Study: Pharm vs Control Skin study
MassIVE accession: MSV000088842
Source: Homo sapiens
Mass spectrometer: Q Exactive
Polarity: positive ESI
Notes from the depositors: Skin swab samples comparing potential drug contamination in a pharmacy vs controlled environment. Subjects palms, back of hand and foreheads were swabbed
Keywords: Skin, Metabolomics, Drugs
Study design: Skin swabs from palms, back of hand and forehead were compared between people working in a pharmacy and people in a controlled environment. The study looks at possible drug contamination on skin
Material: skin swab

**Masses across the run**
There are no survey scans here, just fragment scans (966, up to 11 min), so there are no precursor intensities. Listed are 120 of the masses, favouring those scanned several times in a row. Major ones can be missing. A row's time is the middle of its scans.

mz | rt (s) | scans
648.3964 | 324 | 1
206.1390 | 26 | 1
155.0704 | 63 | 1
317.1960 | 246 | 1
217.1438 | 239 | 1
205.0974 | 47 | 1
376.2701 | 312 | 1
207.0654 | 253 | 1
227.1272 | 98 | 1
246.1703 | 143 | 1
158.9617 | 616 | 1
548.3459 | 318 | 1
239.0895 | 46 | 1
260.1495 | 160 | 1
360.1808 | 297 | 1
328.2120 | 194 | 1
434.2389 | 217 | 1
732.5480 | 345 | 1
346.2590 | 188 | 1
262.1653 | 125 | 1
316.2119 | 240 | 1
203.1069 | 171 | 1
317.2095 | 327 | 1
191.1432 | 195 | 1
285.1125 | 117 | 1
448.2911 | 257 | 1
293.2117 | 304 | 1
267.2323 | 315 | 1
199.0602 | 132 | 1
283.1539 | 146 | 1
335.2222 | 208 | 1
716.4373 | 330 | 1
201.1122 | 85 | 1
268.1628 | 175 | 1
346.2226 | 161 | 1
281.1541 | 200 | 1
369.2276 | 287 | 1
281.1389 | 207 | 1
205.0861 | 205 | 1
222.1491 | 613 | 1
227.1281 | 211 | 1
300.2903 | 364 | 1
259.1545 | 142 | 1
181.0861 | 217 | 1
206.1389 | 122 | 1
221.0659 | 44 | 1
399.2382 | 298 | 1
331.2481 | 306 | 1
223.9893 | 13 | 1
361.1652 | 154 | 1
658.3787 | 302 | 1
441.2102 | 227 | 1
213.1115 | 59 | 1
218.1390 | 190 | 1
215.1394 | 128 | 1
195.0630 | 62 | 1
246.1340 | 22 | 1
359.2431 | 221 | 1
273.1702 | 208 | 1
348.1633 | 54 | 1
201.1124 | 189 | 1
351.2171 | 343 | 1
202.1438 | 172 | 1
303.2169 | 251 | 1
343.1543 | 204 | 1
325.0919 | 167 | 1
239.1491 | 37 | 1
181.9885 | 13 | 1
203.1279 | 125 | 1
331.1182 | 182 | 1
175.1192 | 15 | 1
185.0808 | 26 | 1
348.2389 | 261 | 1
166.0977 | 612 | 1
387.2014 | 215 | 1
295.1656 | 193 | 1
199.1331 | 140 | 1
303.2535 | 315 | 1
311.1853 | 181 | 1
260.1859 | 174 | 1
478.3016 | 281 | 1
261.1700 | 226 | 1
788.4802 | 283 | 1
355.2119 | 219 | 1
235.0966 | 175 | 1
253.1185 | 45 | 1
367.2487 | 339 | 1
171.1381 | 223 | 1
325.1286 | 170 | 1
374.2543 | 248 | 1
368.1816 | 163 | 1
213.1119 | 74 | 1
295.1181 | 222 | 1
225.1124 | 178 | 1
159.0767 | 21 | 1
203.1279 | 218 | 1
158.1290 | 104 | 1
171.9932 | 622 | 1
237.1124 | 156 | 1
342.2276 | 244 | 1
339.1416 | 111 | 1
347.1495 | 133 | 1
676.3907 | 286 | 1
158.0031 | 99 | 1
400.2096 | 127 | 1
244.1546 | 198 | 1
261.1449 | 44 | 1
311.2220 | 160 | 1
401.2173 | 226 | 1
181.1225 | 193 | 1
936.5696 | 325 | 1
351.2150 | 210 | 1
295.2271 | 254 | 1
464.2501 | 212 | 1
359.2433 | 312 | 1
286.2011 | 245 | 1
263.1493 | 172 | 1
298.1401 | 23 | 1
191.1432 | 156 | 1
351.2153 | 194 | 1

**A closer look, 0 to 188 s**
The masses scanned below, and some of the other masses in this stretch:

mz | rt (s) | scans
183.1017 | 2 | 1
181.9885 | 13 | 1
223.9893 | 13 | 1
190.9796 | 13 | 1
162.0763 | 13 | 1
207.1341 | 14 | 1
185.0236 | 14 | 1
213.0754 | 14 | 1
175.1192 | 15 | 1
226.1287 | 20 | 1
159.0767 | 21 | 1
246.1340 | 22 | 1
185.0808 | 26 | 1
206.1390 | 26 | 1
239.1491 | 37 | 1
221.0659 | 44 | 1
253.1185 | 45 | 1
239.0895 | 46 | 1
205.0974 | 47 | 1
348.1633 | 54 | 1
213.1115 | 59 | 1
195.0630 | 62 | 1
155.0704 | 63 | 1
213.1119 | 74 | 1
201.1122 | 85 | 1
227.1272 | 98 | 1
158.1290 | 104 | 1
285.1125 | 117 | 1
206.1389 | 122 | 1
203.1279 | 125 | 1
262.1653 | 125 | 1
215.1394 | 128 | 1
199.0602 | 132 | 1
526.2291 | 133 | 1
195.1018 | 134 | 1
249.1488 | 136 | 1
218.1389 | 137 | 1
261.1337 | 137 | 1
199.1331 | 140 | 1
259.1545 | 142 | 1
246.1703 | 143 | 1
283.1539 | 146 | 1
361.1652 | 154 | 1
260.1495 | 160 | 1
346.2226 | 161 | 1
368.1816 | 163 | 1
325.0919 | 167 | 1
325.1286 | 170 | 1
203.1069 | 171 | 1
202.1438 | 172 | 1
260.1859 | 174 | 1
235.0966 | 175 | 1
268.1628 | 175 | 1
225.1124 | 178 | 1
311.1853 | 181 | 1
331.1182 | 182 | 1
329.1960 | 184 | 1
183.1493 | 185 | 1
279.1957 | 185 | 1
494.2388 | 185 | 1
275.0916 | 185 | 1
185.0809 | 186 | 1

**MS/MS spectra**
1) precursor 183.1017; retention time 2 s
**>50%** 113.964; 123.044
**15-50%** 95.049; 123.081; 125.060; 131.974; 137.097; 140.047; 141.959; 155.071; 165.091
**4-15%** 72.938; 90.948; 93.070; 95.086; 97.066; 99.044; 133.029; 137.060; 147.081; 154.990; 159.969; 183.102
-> Likely formula C10H14O3 ([M+H]+, ion C10H15O3+).
Fragment ions:
  93.070 C7H9+
  95.049 C6H7O+
  95.086 C7H11+
  97.066 C6H9O+
  99.044 C5H7O2+
  123.044 C7H7O2+
  125.060 C7H9O2+
  137.060 C8H9O2+
  137.097 C9H13O+
  140.047 C7H8O3+•
  147.081 C10H11O+
  155.071 C8H11O3+
  165.091 C10H13O2+
  183.102 C10H15O3+ (precursor)

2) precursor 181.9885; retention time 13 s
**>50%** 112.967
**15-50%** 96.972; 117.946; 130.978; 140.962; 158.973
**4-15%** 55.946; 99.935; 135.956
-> Likely inorganic or metal-containing ion.

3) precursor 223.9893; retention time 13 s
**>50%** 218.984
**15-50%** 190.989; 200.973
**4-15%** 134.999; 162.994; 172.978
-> Likely metal adduct ion.

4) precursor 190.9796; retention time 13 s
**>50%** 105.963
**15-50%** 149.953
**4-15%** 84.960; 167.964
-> Likely inorganic or metal-containing ion.

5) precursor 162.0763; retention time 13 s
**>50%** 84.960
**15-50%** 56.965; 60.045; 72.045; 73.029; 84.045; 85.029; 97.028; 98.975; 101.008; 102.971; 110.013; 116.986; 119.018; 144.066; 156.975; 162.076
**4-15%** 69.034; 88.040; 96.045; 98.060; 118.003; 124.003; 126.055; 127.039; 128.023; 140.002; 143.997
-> Composition C6H12NO4+; not identified further. Much of the strong signal is not assigned to this ion.

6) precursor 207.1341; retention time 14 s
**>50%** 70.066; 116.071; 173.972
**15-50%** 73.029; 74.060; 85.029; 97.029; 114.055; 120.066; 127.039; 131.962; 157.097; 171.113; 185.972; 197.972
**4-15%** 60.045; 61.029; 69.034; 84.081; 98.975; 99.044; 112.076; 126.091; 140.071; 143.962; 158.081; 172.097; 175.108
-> Likely formula C8H18N2O4 ([M+H]+, ion C8H19N2O4+). A better scan would help confirm this.
Ranked candidates for C8H18N2O4 [M+H]+:
  CC(NCCCC(N)C(=O)O)C(O)O 0.23
  CC(NC(CCCN)C(=O)O)C(O)O 0.05
  other 0.72
Fragment ions:
  60.045 C2H6NO+
  61.029 C2H5O2+
  69.034 C4H5O+
  70.066 C4H8N+
  73.029 C3H5O2+
  74.060 C3H8NO+
  84.081 C5H10N+
  85.029 C4H5O2+
  97.029 C5H5O2+
  99.044 C5H7O2+
  112.076 C6H10NO+
  114.055 C5H8NO2+
  116.071 C5H10NO2+
  120.066 C4H10NO3+
  126.091 C7H12NO+
  140.071 C7H10NO2+
  157.097 C7H13N2O2+
  158.081 C7H12NO3+
  171.113 C8H15N2O2+
  172.097 C8H14NO3+
  175.108 C7H15N2O3+

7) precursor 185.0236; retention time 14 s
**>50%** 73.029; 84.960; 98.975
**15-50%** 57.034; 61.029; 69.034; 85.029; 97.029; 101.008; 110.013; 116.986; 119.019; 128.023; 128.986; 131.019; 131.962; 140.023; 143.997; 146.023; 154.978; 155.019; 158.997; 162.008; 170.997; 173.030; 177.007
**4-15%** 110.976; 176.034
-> Probably not a sample metabolite as such: calcium adduct ion, CaC5H9N2O3+. A better scan would help confirm this.

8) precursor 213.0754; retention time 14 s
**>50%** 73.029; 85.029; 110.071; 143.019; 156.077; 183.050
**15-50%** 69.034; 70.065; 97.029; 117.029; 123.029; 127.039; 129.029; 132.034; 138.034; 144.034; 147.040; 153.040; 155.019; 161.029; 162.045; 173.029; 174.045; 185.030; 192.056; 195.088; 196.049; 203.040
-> Neutral losses: NH3 to 196.049. Low-mass fragments fit 156.077 C6H10N3O2+, 127.039 C6H7O3+, 110.071 C5H8N3+, 97.029 C5H5O2+, 85.029 C4H5O2+, 73.029 C3H5O2+, 70.065 C4H8N+, 69.034 C4H5O+.

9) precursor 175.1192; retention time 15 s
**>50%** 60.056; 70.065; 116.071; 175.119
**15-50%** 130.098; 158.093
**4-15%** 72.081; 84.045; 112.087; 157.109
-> C6H14N4O2, seen as [M+H]+. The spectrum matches Arginine, N=C(N)NCCCC(N)C(=O)O (MSI level 2). (Organic acids and derivatives > Carboxylic acids and derivatives).
Fragment ions:
  70.065 C4H8N+
  72.081 C4H10N+
  112.087 C5H10N3+
  116.071 C5H10NO2+ (*CCCC(N)C(=O)O)
  130.098 C5H12N3O+
  157.109 C6H13N4O+
  158.093 C6H12N3O2+
  175.119 C6H15N4O2+ (precursor)

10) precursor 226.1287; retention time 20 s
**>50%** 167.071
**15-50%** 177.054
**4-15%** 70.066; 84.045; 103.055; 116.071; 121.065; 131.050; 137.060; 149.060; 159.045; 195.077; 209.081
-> Best ion formula, uncertain: C8H20NO6+. The call may need more than this one scan. Much of the strong signal is not assigned to this ion.

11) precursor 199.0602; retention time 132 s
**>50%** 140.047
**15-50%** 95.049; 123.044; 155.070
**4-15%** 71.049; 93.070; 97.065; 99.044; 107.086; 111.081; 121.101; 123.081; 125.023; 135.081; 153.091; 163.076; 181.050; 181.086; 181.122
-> [M+H]+ of C9H10O5, probably Syringic acid, COc1cc(C(=O)O)cc(OC)c1O. Likely class: Benzene and substituted derivatives.
Ranked candidates for C9H10O5 [M+H]+:
  Syringic acid, COc1cc(C(=O)O)cc(OC)c1O 0.76
  other 0.24
Fragment ions:
  71.049 C4H7O+
  93.070 C7H9+
  95.049 C6H7O+
  97.065 C6H9O+
  99.044 C5H7O2+
  111.081 C7H11O+
  123.044 C7H7O2+
  125.023 C6H5O3+
  140.047 C7H8O3+•
  155.070 C8H11O3+
  181.050 C9H9O4+

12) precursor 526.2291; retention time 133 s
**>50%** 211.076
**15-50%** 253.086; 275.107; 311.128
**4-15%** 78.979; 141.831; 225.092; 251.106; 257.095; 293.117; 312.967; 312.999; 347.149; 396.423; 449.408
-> Likely formula C25H32O11 ([M+NH4]+, ion C25H36NO11+). Likely class: Diarylheptanoids.
Fragment ions:
  211.076 C14H11O2+
  225.092 C15H13O2+
  253.086 C16H13O3+
  275.107 C19H15O2+
  347.149 C19H23O6+

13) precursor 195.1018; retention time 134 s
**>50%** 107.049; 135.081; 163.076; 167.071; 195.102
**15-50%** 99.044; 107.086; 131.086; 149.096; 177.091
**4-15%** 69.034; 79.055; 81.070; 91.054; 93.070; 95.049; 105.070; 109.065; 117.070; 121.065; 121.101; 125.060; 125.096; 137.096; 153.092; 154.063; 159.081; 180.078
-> Composition C11H15O3+; not identified further.
Fragment ions:
  69.034 C4H5O+
  79.055 C6H7+
  81.070 C6H9+
  91.054 C7H7+
  93.070 C7H9+
  95.049 C6H7O+
  99.044 C5H7O2+
  105.070 C8H9+
  107.049 C7H7O+
  107.086 C8H11+
  109.065 C7H9O+
  117.070 C9H9+
  121.065 C8H9O+
  121.101 C9H13+
  125.060 C7H9O2+
  125.096 C8H13O+
  131.086 C10H11+
  135.081 C9H11O+
  137.096 C9H13O+
  149.096 C10H13O+
  153.092 C9H13O2+
  159.081 C11H11O+
  163.076 C10H11O2+
  167.071 C9H11O3+
  177.091 C11H13O2+
  195.102 C11H15O3+ (precursor)

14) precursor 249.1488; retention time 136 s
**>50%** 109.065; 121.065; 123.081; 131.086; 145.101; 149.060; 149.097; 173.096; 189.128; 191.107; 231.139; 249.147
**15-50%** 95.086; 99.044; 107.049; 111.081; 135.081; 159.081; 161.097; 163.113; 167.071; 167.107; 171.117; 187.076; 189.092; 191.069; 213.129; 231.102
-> Composition C15H21O3+; not identified further.
Fragment ions:
  95.086 C7H11+
  99.044 C5H7O2+
  107.049 C7H7O+
  109.065 C7H9O+
  111.081 C7H11O+
  121.065 C8H9O+
  131.086 C10H11+
  135.081 C9H11O+
  145.101 C11H13+
  149.060 C9H9O2+
  149.097 C10H13O+
  159.081 C11H11O+
  161.097 C11H13O+
  163.113 C11H15O+
  167.071 C9H11O3+
  167.107 C10H15O2+
  171.117 C13H15+
  173.096 C12H13O+
  187.076 C12H11O2+
  189.092 C12H13O2+
  189.128 C13H17O+
  191.107 C12H15O2+
  213.129 C15H17O+
  231.139 C15H19O2+
  249.147 C15H21O3+ (precursor)

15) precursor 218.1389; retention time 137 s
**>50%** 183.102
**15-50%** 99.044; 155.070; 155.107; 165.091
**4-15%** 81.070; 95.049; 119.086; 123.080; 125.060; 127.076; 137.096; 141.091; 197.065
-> Composition C10H20NO4+; not identified further.
Fragment ions:
  81.070 C6H9+
  95.049 C6H7O+
  99.044 C5H7O2+
  119.086 C9H11+
  125.060 C7H9O2+
  127.076 C7H11O2+
  137.096 C9H13O+
  141.091 C8H13O2+
  155.070 C8H11O3+
  155.107 C9H15O2+
  165.091 C10H13O2+
  183.102 C10H15O3+

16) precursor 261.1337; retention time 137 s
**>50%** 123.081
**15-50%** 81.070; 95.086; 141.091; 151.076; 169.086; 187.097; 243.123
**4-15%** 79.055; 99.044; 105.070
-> Likely formula C12H20O6 ([M+H]+, ion C12H21O6+).
Fragment ions:
  79.055 C6H7+
  81.070 C6H9+
  95.086 C7H11+
  99.044 C5H7O2+
  105.070 C8H9+
  141.091 C8H13O2+
  151.076 C9H11O2+
  169.086 C9H13O3+
  187.097 C9H15O4+
  243.123 C12H19O5+

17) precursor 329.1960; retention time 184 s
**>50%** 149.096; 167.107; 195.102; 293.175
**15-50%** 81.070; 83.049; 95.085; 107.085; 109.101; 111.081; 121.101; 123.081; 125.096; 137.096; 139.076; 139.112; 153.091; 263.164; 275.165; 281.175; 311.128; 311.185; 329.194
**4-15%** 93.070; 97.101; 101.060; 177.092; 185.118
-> Composition C17H29O6+; not identified further.
Fragment ions:
  81.070 C6H9+
  83.049 C5H7O+
  93.070 C7H9+
  95.085 C7H11+
  97.101 C7H13+
  101.060 C5H9O2+
  107.085 C8H11+
  109.101 C8H13+
  111.081 C7H11O+
  121.101 C9H13+
  125.096 C8H13O+
  137.096 C9H13O+
  139.076 C8H11O2+
  139.112 C9H15O+
  149.096 C10H13O+
  153.091 C9H13O2+
  167.107 C10H15O2+
  177.092 C11H13O2+
  185.118 C10H17O3+
  195.102 C11H15O3+
  263.164 C16H23O3+
  275.165 C17H23O3+
  281.175 C16H25O4+
  293.175 C17H25O4+
  311.185 C17H27O5+
  329.194 C17H29O6+ (precursor)

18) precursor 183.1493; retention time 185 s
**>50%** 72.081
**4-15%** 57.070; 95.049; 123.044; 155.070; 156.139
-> Composition C10H19N2O+; not identified further.
Fragment ions:
  57.070 C4H9+
  72.081 C4H10N+
  95.049 C6H7O+
  156.139 C9H18NO+

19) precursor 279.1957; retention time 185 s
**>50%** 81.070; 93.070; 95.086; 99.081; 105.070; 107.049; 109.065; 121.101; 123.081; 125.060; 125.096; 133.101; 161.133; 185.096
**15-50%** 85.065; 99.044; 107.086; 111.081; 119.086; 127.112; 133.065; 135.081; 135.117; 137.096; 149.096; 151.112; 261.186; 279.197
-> Composition C17H27O3+; not identified further.
Fragment ions:
  81.070 C6H9+
  85.065 C5H9O+
  93.070 C7H9+
  95.086 C7H11+
  99.044 C5H7O2+
  99.081 C6H11O+
  105.070 C8H9+
  107.049 C7H7O+
  107.086 C8H11+
  109.065 C7H9O+
  111.081 C7H11O+
  119.086 C9H11+
  121.101 C9H13+
  125.060 C7H9O2+
  125.096 C8H13O+
  127.112 C8H15O+
  133.065 C9H9O+
  133.101 C10H13+
  135.081 C9H11O+
  135.117 C10H15+
  137.096 C9H13O+
  149.096 C10H13O+
  151.112 C10H15O+
  161.133 C12H17+
  261.186 C17H25O2+
  279.197 C17H27O3+ (precursor)

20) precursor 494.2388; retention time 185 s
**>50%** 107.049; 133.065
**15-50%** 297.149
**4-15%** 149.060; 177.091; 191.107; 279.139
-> C25H32O9, seen as [M+NH4]+. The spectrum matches 1,7-bis(4-hydroxyphenyl)-5-[(2R,3R,4S,5S,6R)-3,4,5-trihydroxy-6-(hydroxymethyl)oxan-2-yl]oxyheptan-3-one, C(=O)(CCc1ccc(O)cc1)CC(CCc1ccc(O)cc1)OC1OC(CO)C(O)C(O)C1O (MSI level 2). A positional isomer or stereoisomer could give the same spectrum. Compound class: Diarylheptanoids.
Fragment ions:
  107.049 C7H7O+
  133.065 C9H9O+
  149.060 C9H9O2+
  177.091 C11H13O2+
  191.107 C12H15O2+
  297.149 C19H21O3+

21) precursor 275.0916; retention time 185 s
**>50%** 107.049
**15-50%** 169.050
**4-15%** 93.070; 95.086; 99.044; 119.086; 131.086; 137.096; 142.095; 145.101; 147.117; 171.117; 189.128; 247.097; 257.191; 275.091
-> Likely formula C15H14O5 ([M+H]+, ion C15H15O5+).
Fragment ions:
  93.070 C7H9+
  95.086 C7H11+
  99.044 C5H7O2+
  107.049 C7H7O+
  119.086 C9H11+
  131.086 C10H11+
  145.101 C11H13+
  169.050 C8H9O4+
  247.097 C14H15O4+
  275.091 C15H15O5+ (precursor)

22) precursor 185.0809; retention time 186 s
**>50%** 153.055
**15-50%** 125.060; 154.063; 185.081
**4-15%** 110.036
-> C9H12O4, seen as [M+H]+. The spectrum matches 3,4,5-Trimethoxyphenol, COc1cc(O)cc(OC)c1OC (MSI level 2). (Benzenoids > Phenols).
Fragment ions:
  125.060 C7H9O2+
  153.055 C8H9O3+
  154.063 C8H10O3+•
  185.081 C9H13O4+ (precursor)

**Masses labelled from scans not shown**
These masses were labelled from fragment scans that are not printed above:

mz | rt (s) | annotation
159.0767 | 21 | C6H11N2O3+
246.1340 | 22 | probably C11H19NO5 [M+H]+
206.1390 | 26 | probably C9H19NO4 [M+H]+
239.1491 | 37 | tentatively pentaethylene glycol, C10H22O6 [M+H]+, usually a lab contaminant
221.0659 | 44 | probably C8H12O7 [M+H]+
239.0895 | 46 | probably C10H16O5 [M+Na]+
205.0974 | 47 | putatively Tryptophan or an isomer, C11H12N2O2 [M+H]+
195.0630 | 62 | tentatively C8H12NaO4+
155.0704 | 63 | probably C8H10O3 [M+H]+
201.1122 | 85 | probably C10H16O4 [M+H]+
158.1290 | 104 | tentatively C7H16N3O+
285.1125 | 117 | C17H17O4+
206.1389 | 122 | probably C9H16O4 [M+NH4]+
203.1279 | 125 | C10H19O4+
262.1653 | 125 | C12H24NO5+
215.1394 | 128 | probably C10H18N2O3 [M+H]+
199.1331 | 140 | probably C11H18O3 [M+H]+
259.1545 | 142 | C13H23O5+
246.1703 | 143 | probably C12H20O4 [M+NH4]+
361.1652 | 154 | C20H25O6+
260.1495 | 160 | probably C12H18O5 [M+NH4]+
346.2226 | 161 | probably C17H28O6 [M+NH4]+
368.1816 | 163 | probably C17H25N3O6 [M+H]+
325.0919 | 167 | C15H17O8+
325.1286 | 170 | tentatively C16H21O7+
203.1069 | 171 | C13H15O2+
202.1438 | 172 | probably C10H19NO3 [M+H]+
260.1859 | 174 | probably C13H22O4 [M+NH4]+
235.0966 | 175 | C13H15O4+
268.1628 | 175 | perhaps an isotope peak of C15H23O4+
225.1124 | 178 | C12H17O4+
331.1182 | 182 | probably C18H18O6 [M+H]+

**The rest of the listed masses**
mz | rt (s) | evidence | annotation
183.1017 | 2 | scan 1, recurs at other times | probably C10H14O3 [M+H]+ (perhaps background, or a peak's tail)
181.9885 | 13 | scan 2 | probably an inorganic or metal-containing ion
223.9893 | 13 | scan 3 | probably a metal adduct ion
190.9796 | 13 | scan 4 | probably an inorganic or metal-containing ion
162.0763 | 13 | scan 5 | probably C6H12NO4+ (the spectrum may be mixed)
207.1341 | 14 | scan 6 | probably C8H18N2O4 [M+H]+
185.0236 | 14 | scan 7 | probably a calcium adduct ion
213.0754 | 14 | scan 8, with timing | probably [M+K]+ of the molecule that gives 175.1192 (putatively Arginine)
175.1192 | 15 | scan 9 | putatively Arginine, C6H14N4O2 [M+H]+
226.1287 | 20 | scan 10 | tentatively C8H20NO6+ (the spectrum may be mixed)
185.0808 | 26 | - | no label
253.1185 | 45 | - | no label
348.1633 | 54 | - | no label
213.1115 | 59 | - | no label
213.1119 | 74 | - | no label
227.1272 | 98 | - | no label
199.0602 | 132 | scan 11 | likely Syringic acid, C9H10O5 [M+H]+
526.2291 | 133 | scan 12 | probably C25H32O11 [M+NH4]+
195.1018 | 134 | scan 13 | C11H15O3+
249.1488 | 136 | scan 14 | C15H21O3+
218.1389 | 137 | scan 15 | C10H20NO4+
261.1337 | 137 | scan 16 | probably C12H20O6 [M+H]+
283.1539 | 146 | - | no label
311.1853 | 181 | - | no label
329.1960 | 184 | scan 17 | C17H29O6+
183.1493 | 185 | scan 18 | C10H19N2O+
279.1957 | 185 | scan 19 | C17H27O3+
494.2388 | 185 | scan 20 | putatively 1,7-bis(4-hydroxyphenyl)-5-[(2R,3R,4S,5S,6R)-3,4,5-trihydroxy-6-(hydroxymethyl)oxan-2-yl]oxyheptan-3-one or an isomer, C25H32O9 [M+NH4]+
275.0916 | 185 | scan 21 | probably C15H14O5 [M+H]+
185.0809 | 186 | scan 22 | putatively 3,4,5-Trimethoxyphenol, C9H12O4 [M+H]+

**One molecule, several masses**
- At 15 s, 2 masses probably come from one molecule, putatively Arginine (C6H14N4O2): 175.1192 [M+H]+ and 213.0754 [M+K]+.